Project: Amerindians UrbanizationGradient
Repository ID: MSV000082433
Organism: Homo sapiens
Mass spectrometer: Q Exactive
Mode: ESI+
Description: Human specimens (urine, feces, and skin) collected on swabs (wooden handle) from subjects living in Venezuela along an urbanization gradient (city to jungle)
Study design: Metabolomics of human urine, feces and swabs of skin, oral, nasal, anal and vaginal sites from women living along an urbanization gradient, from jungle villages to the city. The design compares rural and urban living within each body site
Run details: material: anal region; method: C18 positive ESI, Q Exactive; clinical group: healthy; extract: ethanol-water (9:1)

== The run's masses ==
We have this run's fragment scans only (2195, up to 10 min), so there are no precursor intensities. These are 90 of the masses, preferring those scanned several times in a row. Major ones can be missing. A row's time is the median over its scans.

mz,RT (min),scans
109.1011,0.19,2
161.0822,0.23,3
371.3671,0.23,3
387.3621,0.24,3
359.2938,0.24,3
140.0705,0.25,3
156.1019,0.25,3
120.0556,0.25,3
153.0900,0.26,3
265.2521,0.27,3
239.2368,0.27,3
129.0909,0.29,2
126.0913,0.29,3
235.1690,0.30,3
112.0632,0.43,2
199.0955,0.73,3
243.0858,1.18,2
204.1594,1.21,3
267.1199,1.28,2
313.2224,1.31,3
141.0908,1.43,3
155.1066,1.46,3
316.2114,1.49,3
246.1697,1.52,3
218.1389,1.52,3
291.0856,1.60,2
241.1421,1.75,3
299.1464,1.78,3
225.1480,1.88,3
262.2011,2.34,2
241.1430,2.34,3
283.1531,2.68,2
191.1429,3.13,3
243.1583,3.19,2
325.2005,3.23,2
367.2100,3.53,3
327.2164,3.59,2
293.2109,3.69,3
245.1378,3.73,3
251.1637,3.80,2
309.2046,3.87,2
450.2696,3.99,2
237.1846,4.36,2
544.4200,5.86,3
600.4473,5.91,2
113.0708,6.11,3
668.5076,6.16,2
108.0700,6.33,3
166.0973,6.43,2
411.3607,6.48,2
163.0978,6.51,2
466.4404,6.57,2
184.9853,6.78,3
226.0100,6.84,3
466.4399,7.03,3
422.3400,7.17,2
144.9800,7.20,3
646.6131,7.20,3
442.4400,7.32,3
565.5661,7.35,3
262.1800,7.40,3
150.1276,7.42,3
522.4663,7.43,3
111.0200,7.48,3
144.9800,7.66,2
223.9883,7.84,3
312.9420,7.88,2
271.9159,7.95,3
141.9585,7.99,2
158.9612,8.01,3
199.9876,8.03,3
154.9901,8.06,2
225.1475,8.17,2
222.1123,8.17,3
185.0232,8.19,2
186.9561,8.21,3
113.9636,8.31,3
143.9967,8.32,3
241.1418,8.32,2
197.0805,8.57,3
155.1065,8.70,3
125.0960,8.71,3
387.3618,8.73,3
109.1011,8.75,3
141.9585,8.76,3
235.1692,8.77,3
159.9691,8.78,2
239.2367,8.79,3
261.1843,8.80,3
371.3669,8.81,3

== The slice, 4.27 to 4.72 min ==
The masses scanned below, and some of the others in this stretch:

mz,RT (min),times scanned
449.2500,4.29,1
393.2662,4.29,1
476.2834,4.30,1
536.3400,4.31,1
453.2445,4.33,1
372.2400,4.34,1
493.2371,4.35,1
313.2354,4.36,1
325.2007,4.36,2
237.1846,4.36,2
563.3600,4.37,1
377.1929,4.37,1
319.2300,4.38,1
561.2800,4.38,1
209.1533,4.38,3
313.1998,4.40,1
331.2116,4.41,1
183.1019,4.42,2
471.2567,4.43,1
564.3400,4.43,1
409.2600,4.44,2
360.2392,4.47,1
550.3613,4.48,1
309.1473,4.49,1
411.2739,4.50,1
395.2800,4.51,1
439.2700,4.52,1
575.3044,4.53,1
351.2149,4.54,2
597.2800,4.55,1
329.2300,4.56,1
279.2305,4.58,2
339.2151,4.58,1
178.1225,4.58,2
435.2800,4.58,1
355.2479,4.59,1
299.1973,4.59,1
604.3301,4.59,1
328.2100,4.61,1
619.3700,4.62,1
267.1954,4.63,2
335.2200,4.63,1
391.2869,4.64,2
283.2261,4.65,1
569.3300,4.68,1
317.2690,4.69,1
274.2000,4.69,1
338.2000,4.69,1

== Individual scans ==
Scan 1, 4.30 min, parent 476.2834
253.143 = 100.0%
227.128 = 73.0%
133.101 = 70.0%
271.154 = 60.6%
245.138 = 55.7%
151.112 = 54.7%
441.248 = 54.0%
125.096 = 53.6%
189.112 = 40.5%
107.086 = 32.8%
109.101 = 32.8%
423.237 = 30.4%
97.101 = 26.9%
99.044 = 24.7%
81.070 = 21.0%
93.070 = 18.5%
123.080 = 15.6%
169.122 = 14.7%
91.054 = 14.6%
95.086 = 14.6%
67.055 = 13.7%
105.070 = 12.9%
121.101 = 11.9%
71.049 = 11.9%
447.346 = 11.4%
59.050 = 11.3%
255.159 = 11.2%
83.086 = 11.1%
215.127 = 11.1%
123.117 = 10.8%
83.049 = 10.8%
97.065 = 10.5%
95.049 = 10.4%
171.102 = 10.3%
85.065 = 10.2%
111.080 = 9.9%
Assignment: C23H42NO9+; most likely C23H38O9 as [M+NH4]+. No structure assigned. This scan alone may not settle the call.
Fragment ions: 59.050 C3H7O+; 67.055 C5H7+; 71.049 C4H7O+; 81.070 C6H9+; 83.049 C5H7O+; 83.086 C6H11+; 85.065 C5H9O+; 91.054 C7H7+; 93.070 C7H9+; 95.049 C6H7O+; 95.086 C7H11+; 97.065 C6H9O+; 97.101 C7H13+; 99.044 C5H7O2+; 105.070 C8H9+; 107.086 C8H11+; 109.101 C8H13+; 111.080 C7H11O+; 123.117 C9H15+; 151.112 C10H15O+; 169.122 C10H17O2+; 171.102 C9H15O3+; 189.112 C9H17O4+; 215.127 C11H19O4+; 227.128 C12H19O4+; 245.138 C12H21O5+; 253.143 C14H21O4+; 255.159 C14H23O4+; 271.154 C14H23O5+; 423.237 C23H35O7+ loss of 2 H2O + NH3; 441.248 C23H37O8+ loss of H2O + NH3

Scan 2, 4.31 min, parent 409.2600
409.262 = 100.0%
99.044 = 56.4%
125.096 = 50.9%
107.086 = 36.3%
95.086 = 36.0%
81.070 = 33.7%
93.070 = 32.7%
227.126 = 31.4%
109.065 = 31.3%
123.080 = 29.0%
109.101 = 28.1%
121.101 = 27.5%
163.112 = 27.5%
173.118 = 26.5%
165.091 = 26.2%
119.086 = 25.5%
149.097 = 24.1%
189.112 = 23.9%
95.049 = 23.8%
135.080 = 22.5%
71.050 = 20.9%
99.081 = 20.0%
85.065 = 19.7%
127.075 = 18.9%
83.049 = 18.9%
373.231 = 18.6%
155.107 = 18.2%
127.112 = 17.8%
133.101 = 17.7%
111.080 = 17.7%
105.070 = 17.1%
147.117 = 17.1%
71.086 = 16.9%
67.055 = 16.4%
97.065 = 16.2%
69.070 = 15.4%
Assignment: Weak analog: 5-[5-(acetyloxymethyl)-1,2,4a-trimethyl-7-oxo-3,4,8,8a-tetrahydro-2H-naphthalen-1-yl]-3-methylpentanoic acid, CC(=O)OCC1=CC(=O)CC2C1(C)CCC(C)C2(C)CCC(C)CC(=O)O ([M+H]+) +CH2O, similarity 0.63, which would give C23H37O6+. Tentative formulas, best first: C23H37O6+, score 0.59. If right, neutral C23H36O6, [M+H]+. If C23H37O6+: fragments: 227.126 C12H19O4+, 189.112 C9H17O4+, 173.118 C9H17O3+, 165.091 C10H13O2+, 163.112 C11H15O+, 155.107 C9H15O2+, 149.097 C10H13O+, 147.117 C11H15+, 127.112 C8H15O+, 127.075 C7H11O2+, 119.086 C9H11+, 111.080 C7H11O+, 109.101 C8H13+, 109.065 C7H9O+, 107.086 C8H11+, 105.070 C8H9+, 99.081 C6H11O+, 99.044 C5H7O2+, 97.065 C6H9O+, 95.086 C7H11+, 95.049 C6H7O+, 93.070 C7H9+, 85.065 C5H9O+, 83.049 C5H7O+, 81.070 C6H9+, 71.086 C5H11+, 71.050 C4H7O+, 69.070 C5H9+, 67.055 C5H7+.

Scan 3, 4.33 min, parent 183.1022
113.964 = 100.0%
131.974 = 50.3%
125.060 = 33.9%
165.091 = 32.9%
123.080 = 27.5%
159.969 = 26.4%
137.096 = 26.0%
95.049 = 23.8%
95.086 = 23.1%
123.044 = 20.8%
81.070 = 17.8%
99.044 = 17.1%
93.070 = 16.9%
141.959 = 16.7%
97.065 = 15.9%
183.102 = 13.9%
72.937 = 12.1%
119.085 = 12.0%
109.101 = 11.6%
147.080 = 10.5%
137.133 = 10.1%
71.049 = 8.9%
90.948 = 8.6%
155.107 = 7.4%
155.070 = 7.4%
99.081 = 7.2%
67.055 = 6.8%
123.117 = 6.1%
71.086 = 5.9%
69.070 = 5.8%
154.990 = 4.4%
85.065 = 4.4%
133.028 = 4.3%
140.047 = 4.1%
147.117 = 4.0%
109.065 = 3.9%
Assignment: C10H15O3+; most likely C10H14O3 as [M+H]+. No structure assigned.
Fragment ions: 67.055 C5H7+ loss of C5H8O3; 69.070 C5H9+ loss of C5H6O3; 71.049 C4H7O+ loss of C6H8O2; 71.086 C5H11+ loss of C5H4O3; 81.070 C6H9+ loss of C4H6O3; 85.065 C5H9O+ loss of C5H6O2; 93.070 C7H9+ loss of C3H6O3; 95.049 C6H7O+ loss of C4H8O2; 95.086 C7H11+ loss of C3H4O3; 97.065 C6H9O+ loss of C4H6O2; 99.044 C5H7O2+ loss of C5H8O; 99.081 C6H11O+ loss of C4H4O2; 109.101 C8H13+ loss of C2H2O3; 119.085 C9H11+ loss of CH2O2 + H2O; 123.044 C7H7O2+ loss of C3H8O; 125.060 C7H9O2+ loss of C3H6O; 137.096 C9H13O+ loss of CH2O2; 147.080 C10H11O+ loss of 2 H2O; 155.070 C8H11O3+ loss of C2H4; 155.107 C9H15O2+ loss of CO; 165.091 C10H13O2+ loss of H2O; 183.102 C10H15O3+ precursor

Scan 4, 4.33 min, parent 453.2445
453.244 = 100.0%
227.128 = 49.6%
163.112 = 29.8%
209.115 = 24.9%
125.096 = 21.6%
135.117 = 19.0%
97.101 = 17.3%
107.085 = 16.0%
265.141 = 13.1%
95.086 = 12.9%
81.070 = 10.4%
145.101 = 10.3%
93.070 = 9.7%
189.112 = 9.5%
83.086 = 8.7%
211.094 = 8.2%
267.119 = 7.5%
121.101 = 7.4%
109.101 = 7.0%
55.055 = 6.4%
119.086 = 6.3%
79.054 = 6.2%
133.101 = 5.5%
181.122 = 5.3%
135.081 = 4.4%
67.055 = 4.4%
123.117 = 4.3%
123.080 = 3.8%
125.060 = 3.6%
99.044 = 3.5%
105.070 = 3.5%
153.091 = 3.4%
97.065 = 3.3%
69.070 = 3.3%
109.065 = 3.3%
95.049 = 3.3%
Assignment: The ion is C22H38NaO8+. Another ion of the same compound would help confirm this.
Fragment ions: 55.055 C4H7+; 67.055 C5H7+; 69.070 C5H9+; 79.054 C6H7+; 81.070 C6H9+; 83.086 C6H11+; 93.070 C7H9+; 95.049 C6H7O+; 95.086 C7H11+; 97.065 C6H9O+; 97.101 C7H13+; 99.044 C5H7O2+; 105.070 C8H9+; 107.085 C8H11+; 109.065 C7H9O+; 109.101 C8H13+; 119.086 C9H11+; 123.117 C9H15+; 125.060 C7H9O2+; 135.117 C10H15+; 145.101 C11H13+; 153.091 C9H13O2+; 163.112 C11H15O+; 181.122 C11H17O2+; 189.112 C9H17O4+; 209.115 C10H18NaO3+; 211.094 C9H16NaO4+; 227.128 C12H19O4+; 265.141 C13H22NaO4+ loss of C9H16O4; 267.119 C12H20NaO5+ loss of C10H18O3; 453.244 C22H38NaO8+ precursor

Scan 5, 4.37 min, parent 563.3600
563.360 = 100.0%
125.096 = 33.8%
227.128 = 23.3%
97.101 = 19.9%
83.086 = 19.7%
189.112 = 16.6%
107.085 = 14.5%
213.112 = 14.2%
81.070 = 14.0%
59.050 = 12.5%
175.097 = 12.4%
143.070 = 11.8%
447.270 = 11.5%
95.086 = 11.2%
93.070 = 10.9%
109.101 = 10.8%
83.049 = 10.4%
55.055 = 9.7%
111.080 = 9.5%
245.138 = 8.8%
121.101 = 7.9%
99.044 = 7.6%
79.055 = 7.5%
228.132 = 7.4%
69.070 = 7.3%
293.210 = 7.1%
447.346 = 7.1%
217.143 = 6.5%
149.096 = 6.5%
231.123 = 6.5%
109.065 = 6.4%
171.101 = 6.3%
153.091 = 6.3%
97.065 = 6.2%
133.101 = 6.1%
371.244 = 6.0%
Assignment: Tentative formulas, best first: C32H51O8+, score 0.24. Small ions: 109.101 C8H13+, 107.085 C8H11+, 97.101 C7H13+, 95.086 C7H11+, 93.070 C7H9+, 83.086 C6H11+, 83.049 C5H7O+, 81.070 C6H9+, 79.055 C6H7+, 69.070 C5H9+, 59.050 C3H7O+, 55.055 C4H7+.

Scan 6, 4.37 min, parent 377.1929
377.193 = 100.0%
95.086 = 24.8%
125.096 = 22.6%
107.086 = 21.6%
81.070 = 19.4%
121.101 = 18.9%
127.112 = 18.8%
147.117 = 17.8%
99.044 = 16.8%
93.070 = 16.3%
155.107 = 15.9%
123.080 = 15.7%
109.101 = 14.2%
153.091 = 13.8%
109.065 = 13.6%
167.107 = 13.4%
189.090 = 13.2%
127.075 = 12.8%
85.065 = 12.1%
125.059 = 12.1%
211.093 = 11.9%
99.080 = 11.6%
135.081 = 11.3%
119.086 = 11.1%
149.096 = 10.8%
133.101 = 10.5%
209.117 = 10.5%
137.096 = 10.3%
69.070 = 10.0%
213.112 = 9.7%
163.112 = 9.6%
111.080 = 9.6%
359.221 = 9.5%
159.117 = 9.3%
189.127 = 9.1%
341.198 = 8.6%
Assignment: The ion is C19H30NaO6+. Another ion of the same compound would help confirm this.
Fragment ions: 69.070 C5H9+; 81.070 C6H9+; 85.065 C5H9O+; 93.070 C7H9+; 95.086 C7H11+; 99.044 C5H7O2+; 99.080 C6H11O+; 107.086 C8H11+; 109.065 C7H9O+; 109.101 C8H13+; 111.080 C7H11O+; 119.086 C9H11+; 125.059 C7H9O2+; 127.075 C7H11O2+; 127.112 C8H15O+; 137.096 C9H13O+; 147.117 C11H15+; 149.096 C10H13O+; 153.091 C9H13O2+; 155.107 C9H15O2+; 159.117 C12H15+; 163.112 C11H15O+; 167.107 C10H15O2+; 189.090 C10H14NaO2+ loss of C9H16O4; 189.127 C13H17O+ loss of C6H13NaO5; 209.117 C12H17O3+ loss of C7H13NaO3; 211.093 C9H16NaO4+ loss of C10H14O2; 213.112 C11H17O4+ loss of C8H13NaO2; 341.198 C18H29O6+ loss of CHNa; 377.193 C19H30NaO6+ precursor

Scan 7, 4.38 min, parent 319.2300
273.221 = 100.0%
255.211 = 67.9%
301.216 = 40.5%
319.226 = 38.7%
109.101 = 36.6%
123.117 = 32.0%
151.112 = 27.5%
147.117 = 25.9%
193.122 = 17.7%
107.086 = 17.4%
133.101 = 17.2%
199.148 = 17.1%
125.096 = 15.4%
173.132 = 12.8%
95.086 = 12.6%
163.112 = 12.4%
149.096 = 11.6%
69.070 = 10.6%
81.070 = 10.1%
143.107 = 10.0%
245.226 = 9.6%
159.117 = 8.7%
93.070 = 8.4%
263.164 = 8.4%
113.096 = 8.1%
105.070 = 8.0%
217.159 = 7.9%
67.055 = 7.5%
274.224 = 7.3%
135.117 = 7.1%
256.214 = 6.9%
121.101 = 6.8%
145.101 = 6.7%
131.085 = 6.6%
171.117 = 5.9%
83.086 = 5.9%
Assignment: Small ions: 109.101 C8H13+, 107.086 C8H11+, 105.070 C8H9+, 95.086 C7H11+, 93.070 C7H9+, 83.086 C6H11+, 81.070 C6H9+, 69.070 C5H9+, 67.055 C5H7+.

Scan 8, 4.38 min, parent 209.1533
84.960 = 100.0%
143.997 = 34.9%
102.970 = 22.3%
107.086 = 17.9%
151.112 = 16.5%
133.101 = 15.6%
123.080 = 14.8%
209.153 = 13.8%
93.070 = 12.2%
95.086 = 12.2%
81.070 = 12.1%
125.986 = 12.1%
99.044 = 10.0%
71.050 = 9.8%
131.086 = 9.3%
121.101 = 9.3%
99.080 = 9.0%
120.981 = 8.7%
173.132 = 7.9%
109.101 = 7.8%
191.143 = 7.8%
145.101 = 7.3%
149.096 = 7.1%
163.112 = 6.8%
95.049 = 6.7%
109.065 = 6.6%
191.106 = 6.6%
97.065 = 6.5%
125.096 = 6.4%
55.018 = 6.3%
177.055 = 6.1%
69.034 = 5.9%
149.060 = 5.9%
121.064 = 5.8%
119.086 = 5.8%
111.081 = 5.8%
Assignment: C13H21O2+; most likely C13H20O2 as [M+H]+. No structure assigned. Much of the strong signal is not assigned to this ion.

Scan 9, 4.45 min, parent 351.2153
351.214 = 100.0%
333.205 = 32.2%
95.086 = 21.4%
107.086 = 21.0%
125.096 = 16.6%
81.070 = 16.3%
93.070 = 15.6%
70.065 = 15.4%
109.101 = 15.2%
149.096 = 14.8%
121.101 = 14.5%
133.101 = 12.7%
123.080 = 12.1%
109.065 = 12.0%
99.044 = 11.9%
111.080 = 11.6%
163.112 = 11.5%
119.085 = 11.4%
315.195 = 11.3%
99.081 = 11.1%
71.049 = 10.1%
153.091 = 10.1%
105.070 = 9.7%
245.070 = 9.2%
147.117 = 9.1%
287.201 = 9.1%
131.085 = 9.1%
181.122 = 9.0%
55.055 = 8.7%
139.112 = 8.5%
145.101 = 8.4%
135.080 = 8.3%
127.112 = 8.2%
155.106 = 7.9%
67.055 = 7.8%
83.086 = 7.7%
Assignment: Losses from the precursor: H2O to 333.205, 2 H2O to 315.195, CH2O2 + H2O to 287.201. Small ions: 163.112 C11H15O+, 147.117 C11H15+, 145.101 C11H13+, 131.085 C10H11+, 119.085 C9H11+, 109.101 C8H13+, 109.065 C7H9O+, 107.086 C8H11+, 105.070 C8H9+, 95.086 C7H11+, 93.070 C7H9+, 83.086 C6H11+, 81.070 C6H9+, 71.049 C4H7O+, 70.065 C4H8N+, 67.055 C5H7+, 55.055 C4H7+.

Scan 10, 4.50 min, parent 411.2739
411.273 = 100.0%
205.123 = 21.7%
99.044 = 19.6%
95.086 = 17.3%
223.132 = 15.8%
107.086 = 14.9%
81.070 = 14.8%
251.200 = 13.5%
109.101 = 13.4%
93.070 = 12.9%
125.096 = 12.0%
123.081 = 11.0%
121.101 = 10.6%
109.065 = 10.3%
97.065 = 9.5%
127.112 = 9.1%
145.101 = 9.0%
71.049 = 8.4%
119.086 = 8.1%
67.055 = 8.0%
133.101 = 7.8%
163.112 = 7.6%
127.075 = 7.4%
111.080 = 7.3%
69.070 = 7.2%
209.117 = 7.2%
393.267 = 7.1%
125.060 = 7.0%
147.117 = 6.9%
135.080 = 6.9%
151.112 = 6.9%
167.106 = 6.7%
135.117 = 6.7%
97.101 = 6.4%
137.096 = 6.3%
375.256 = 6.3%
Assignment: The ion is C23H39O6+.
Fragment ions: 67.055 C5H7+; 69.070 C5H9+; 71.049 C4H7O+; 81.070 C6H9+; 93.070 C7H9+; 95.086 C7H11+; 97.065 C6H9O+; 97.101 C7H13+; 99.044 C5H7O2+; 107.086 C8H11+; 109.065 C7H9O+; 109.101 C8H13+; 111.080 C7H11O+; 119.086 C9H11+; 125.060 C7H9O2+; 127.075 C7H11O2+; 127.112 C8H15O+; 135.117 C10H15+; 137.096 C9H13O+; 145.101 C11H13+; 147.117 C11H15+; 151.112 C10H15O+; 163.112 C11H15O+; 167.106 C10H15O2+; 205.123 C13H17O2+; 209.117 C12H17O3+; 223.132 C13H19O3+ loss of C10H20O3; 251.200 C16H27O2+ loss of C7H12O4; 411.273 C23H39O6+ precursor

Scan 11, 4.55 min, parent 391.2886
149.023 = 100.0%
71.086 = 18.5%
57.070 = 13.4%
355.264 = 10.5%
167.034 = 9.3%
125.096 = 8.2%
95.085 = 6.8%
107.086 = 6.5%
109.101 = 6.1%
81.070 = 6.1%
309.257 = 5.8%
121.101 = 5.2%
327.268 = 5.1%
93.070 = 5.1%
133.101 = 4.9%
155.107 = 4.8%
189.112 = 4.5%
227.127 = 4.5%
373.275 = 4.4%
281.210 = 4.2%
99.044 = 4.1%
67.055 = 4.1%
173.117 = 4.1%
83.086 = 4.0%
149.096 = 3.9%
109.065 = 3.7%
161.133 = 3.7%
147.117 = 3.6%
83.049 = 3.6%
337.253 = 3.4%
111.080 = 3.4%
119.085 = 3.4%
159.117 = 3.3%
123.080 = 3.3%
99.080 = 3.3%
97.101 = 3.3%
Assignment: Tentative formulas, best first: C21H43O4S+, score 0.13. Small ions: 109.101 C8H13+, 107.086 C8H11+, 95.085 C7H11+, 93.070 C7H9+, 81.070 C6H9+, 71.086 C5H11+, 57.070 C4H9+.

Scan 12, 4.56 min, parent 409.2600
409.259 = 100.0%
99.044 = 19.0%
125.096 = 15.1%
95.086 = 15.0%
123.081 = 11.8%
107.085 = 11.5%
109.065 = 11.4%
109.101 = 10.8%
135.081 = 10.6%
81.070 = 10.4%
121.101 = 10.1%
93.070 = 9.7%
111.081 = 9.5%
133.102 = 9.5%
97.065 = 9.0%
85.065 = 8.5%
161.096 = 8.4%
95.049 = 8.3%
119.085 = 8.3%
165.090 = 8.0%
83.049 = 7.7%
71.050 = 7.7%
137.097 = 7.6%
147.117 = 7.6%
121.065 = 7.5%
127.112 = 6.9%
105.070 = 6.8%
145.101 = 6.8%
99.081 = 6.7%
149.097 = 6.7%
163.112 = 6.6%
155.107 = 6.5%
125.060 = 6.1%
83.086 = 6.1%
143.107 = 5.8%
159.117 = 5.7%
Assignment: Best formula C23H36O6 as [M+H]+; not identified further.
Fragment ions: 71.050 C4H7O+; 81.070 C6H9+; 83.049 C5H7O+; 83.086 C6H11+; 85.065 C5H9O+; 93.070 C7H9+; 95.049 C6H7O+; 95.086 C7H11+; 97.065 C6H9O+; 99.044 C5H7O2+; 99.081 C6H11O+; 105.070 C8H9+; 107.085 C8H11+; 109.065 C7H9O+; 109.101 C8H13+; 111.081 C7H11O+; 119.085 C9H11+; 121.065 C8H9O+; 125.060 C7H9O2+; 127.112 C8H15O+; 137.097 C9H13O+; 143.107 C8H15O2+; 145.101 C11H13+; 147.117 C11H15+; 149.097 C10H13O+; 155.107 C9H15O2+; 159.117 C12H15+; 161.096 C11H13O+; 163.112 C11H15O+; 165.090 C10H13O2+; 409.259 C23H37O6+ precursor

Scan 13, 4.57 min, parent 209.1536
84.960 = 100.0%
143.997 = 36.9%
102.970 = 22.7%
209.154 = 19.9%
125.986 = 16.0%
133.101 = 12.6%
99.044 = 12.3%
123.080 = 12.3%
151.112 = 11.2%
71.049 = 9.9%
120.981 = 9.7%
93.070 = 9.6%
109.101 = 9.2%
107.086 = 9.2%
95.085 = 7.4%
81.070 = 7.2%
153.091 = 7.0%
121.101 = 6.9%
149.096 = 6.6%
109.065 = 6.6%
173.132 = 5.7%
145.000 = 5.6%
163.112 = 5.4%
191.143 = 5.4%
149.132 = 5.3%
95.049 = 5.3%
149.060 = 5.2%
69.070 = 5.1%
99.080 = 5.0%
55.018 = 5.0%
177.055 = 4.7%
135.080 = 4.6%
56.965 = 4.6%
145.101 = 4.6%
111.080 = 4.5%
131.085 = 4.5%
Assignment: C13H21O2+; most likely C13H20O2 as [M+H]+. No structure assigned. Much of the strong signal is not assigned to this ion.

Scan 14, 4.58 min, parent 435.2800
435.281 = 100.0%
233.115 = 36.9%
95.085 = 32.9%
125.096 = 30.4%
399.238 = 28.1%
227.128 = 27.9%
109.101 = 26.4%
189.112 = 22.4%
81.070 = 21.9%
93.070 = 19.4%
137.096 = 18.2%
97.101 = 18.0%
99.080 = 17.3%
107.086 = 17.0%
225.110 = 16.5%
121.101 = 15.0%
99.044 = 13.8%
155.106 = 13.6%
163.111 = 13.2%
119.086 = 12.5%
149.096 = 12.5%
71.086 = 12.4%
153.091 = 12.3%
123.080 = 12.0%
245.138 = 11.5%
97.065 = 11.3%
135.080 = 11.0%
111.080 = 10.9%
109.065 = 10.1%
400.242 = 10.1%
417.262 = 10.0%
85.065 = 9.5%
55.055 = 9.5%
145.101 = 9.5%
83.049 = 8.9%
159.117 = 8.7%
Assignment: Small ions: 159.117 C12H15+, 145.101 C11H13+, 119.086 C9H11+, 109.101 C8H13+, 107.086 C8H11+, 97.101 C7H13+, 97.065 C6H9O+, 95.085 C7H11+, 93.070 C7H9+, 85.065 C5H9O+, 83.049 C5H7O+, 81.070 C6H9+, 71.086 C5H11+, 55.055 C4H7+.

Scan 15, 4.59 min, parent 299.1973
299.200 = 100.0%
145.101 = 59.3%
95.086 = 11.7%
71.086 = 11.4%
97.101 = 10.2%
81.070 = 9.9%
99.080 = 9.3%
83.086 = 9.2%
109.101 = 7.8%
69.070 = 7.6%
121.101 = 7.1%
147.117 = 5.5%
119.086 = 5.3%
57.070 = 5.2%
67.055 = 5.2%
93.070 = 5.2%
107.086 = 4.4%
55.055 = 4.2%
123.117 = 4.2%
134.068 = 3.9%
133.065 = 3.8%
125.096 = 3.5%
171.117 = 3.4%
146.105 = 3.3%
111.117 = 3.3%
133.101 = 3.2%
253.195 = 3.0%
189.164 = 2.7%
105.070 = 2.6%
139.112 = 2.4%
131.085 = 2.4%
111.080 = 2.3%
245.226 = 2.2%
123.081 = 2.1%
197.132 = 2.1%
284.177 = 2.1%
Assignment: The ion is C18H28NaO2+. Another ion of the same compound would help confirm this.
Fragment ions: 55.055 C4H7+; 57.070 C4H9+; 67.055 C5H7+; 69.070 C5H9+; 71.086 C5H11+; 81.070 C6H9+; 83.086 C6H11+; 93.070 C7H9+; 95.086 C7H11+; 97.101 C7H13+; 99.080 C6H11O+; 105.070 C8H9+ loss of C10H19NaO2; 107.086 C8H11+ loss of C10H17NaO2; 109.101 C8H13+ loss of C10H15NaO2; 111.117 C8H15+ loss of C10H13NaO2; 119.086 C9H11+ loss of C9H17NaO2; 123.117 C9H15+ loss of C9H13NaO2; 133.065 C9H9O+ loss of C9H19NaO; 139.112 C9H15O+ loss of C9H13NaO; 145.101 C11H13+ loss of C7H15NaO2; 147.117 C11H15+ loss of C7H13NaO2; 171.117 C13H15+; 189.164 C14H21+ loss of C4H7NaO2; 299.200 C18H28NaO2+ precursor

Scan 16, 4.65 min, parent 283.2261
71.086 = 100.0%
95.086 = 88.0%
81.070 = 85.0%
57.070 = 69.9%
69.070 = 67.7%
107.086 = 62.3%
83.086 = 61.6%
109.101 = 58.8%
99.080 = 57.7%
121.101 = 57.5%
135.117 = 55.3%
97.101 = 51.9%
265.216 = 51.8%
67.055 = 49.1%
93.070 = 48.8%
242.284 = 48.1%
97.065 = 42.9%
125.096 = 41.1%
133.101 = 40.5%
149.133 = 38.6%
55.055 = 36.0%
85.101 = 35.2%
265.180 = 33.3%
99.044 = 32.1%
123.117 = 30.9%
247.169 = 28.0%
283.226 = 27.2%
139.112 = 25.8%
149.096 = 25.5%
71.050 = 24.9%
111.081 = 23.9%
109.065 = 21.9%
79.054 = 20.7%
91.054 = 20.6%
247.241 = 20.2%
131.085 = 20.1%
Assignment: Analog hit: FA 18:3;O | [M+H]+ | delta -12.0000 | -C. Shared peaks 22, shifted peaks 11. That gives C17H30O3 ([M+H]+). Treat the relationship as a lead only.
Fragment ions: 55.055 C4H7+; 57.070 C4H9+; 67.055 C5H7+; 69.070 C5H9+; 71.050 C4H7O+; 71.086 C5H11+; 79.054 C6H7+; 81.070 C6H9+; 83.086 C6H11+; 85.101 C6H13+ loss of C11H18O3; 91.054 C7H7+; 93.070 C7H9+ loss of C10H22O3; 95.086 C7H11+ loss of C10H20O3; 97.065 C6H9O+ loss of C11H22O2; 97.101 C7H13+ loss of C10H18O3; 99.080 C6H11O+ loss of C11H20O2; 107.086 C8H11+ loss of C9H20O3; 109.101 C8H13+ loss of C9H18O3; 111.081 C7H11O+ loss of C10H20O2; 123.117 C9H15+ loss of C8H16O3; 131.085 C10H11+; 135.117 C10H15+ loss of C7H16O3; 139.112 C9H15O+ loss of C8H16O2; 149.133 C11H17+ loss of C6H14O3; 265.216 C17H29O2+ loss of H2O; 283.226 C17H31O3+ precursor

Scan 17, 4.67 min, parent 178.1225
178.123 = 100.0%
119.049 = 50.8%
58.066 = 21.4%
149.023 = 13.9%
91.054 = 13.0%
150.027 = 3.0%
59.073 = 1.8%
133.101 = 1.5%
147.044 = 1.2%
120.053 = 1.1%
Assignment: C11H16NO+; most likely C11H16NO as [M]+. No structure assigned.
Fragment ions: 58.066 C3H8N+ loss of C8H8O; 91.054 C7H7+ loss of C4H9NO; 119.049 C8H7O+ loss of C3H9N; 178.123 C11H16NO+ precursor

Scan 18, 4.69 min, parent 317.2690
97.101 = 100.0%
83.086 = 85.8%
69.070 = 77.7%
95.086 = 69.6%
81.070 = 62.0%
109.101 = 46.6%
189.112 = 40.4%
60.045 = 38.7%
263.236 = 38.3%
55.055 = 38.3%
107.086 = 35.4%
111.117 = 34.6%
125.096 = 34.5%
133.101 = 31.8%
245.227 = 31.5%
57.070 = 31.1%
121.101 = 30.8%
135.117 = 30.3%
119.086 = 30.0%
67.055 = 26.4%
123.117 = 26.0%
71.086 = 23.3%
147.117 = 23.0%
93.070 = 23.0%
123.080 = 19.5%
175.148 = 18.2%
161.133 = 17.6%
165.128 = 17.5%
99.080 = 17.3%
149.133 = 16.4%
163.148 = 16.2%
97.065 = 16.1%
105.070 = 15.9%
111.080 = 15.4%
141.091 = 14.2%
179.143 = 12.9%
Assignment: Likely 9,10-Dihydroxystearic acid, CCCCCCCCC(O)C(O)CCCCCCCC(=O)O or a close isomer (C18H36O4, [M+H]+). Likely class: Fatty Acyls.
Fragment ions: 55.055 C4H7+; 57.070 C4H9+; 67.055 C5H7+; 69.070 C5H9+; 71.086 C5H11+; 81.070 C6H9+; 83.086 C6H11+; 93.070 C7H9+; 95.086 C7H11+; 97.065 C6H9O+; 97.101 C7H13+; 99.080 C6H11O+; 105.070 C8H9+; 107.086 C8H11+; 109.101 C8H13+; 111.080 C7H11O+; 111.117 C8H15+; 119.086 C9H11+; 123.117 C9H15+; 135.117 C10H15+; 141.091 C8H13O2+; 147.117 C11H15+; 149.133 C11H17+; 161.133 C12H17+; 163.148 C12H19+; 165.128 C11H17O+; 189.112 C9H17O4+ loss of C9H20; 245.227 C18H29+; 263.236 C18H31O+ loss of 3 H2O

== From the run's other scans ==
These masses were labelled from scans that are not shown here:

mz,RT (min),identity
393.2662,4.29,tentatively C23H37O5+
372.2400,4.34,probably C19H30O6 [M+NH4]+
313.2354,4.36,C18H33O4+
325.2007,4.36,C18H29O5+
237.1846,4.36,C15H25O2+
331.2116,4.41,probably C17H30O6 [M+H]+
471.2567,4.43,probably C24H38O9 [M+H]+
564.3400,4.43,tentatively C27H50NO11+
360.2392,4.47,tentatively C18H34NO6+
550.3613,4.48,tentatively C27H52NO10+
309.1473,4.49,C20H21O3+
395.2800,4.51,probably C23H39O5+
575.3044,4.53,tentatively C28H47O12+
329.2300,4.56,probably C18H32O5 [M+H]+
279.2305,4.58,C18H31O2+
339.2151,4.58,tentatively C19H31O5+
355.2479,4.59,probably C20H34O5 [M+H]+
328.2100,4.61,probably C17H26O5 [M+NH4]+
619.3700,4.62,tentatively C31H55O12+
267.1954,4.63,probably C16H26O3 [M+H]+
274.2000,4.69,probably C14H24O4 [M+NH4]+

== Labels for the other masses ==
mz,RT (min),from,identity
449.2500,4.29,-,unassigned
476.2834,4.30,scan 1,probably C23H38O9 [M+NH4]+
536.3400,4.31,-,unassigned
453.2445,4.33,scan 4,probably C22H38NaO8+
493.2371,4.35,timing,probably [M+Na]+ of the molecule that gives 471.2567 (C24H38O9)
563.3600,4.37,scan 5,unassigned
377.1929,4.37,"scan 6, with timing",probably [M+Na]+ of the molecule that gives 372.2400 (C19H30O6)
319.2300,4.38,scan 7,unassigned
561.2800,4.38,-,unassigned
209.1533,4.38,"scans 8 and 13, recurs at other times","probably C13H20O2 [M+H]+ (the spectrum may be mixed) (perhaps background, or a peak's tail)"
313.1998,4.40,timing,probably [M+H-H2O]+ of the molecule that gives 331.2116 (C17H30O6)
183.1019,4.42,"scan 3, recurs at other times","probably C10H14O3 [M+H]+ (perhaps background, or a peak's tail)"
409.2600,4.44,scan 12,probably C23H36O6 [M+H]+
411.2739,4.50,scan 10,C23H39O6+
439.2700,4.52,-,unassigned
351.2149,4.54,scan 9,unassigned
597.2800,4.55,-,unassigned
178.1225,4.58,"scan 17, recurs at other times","probably C11H16NO [M]+ (perhaps background, or a peak's tail)"
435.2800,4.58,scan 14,unassigned
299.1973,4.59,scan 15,probably C18H28NaO2+
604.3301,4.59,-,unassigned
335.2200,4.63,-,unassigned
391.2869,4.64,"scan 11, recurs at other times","unassigned (perhaps background, or a peak's tail)"
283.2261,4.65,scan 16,probably C17H30O3 [M+H]+
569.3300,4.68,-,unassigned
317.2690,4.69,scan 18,"likely 9,10-Dihydroxystearic acid or an isomer, C18H36O4 [M+H]+"
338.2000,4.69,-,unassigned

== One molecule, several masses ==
- At 4.34 min, 2 masses probably come from one molecule, C19H30O6: 372.2400 [M+NH4]+ and 377.1929 [M+Na]+.
- At 4.41 min, 2 masses probably come from one molecule, C17H30O6: 331.2116 [M+H]+ and 313.1998 [M+H-H2O]+.
- At 4.43 min, 2 masses probably come from one molecule, C24H38O9: 471.2567 [M+H]+ and 493.2371 [M+Na]+.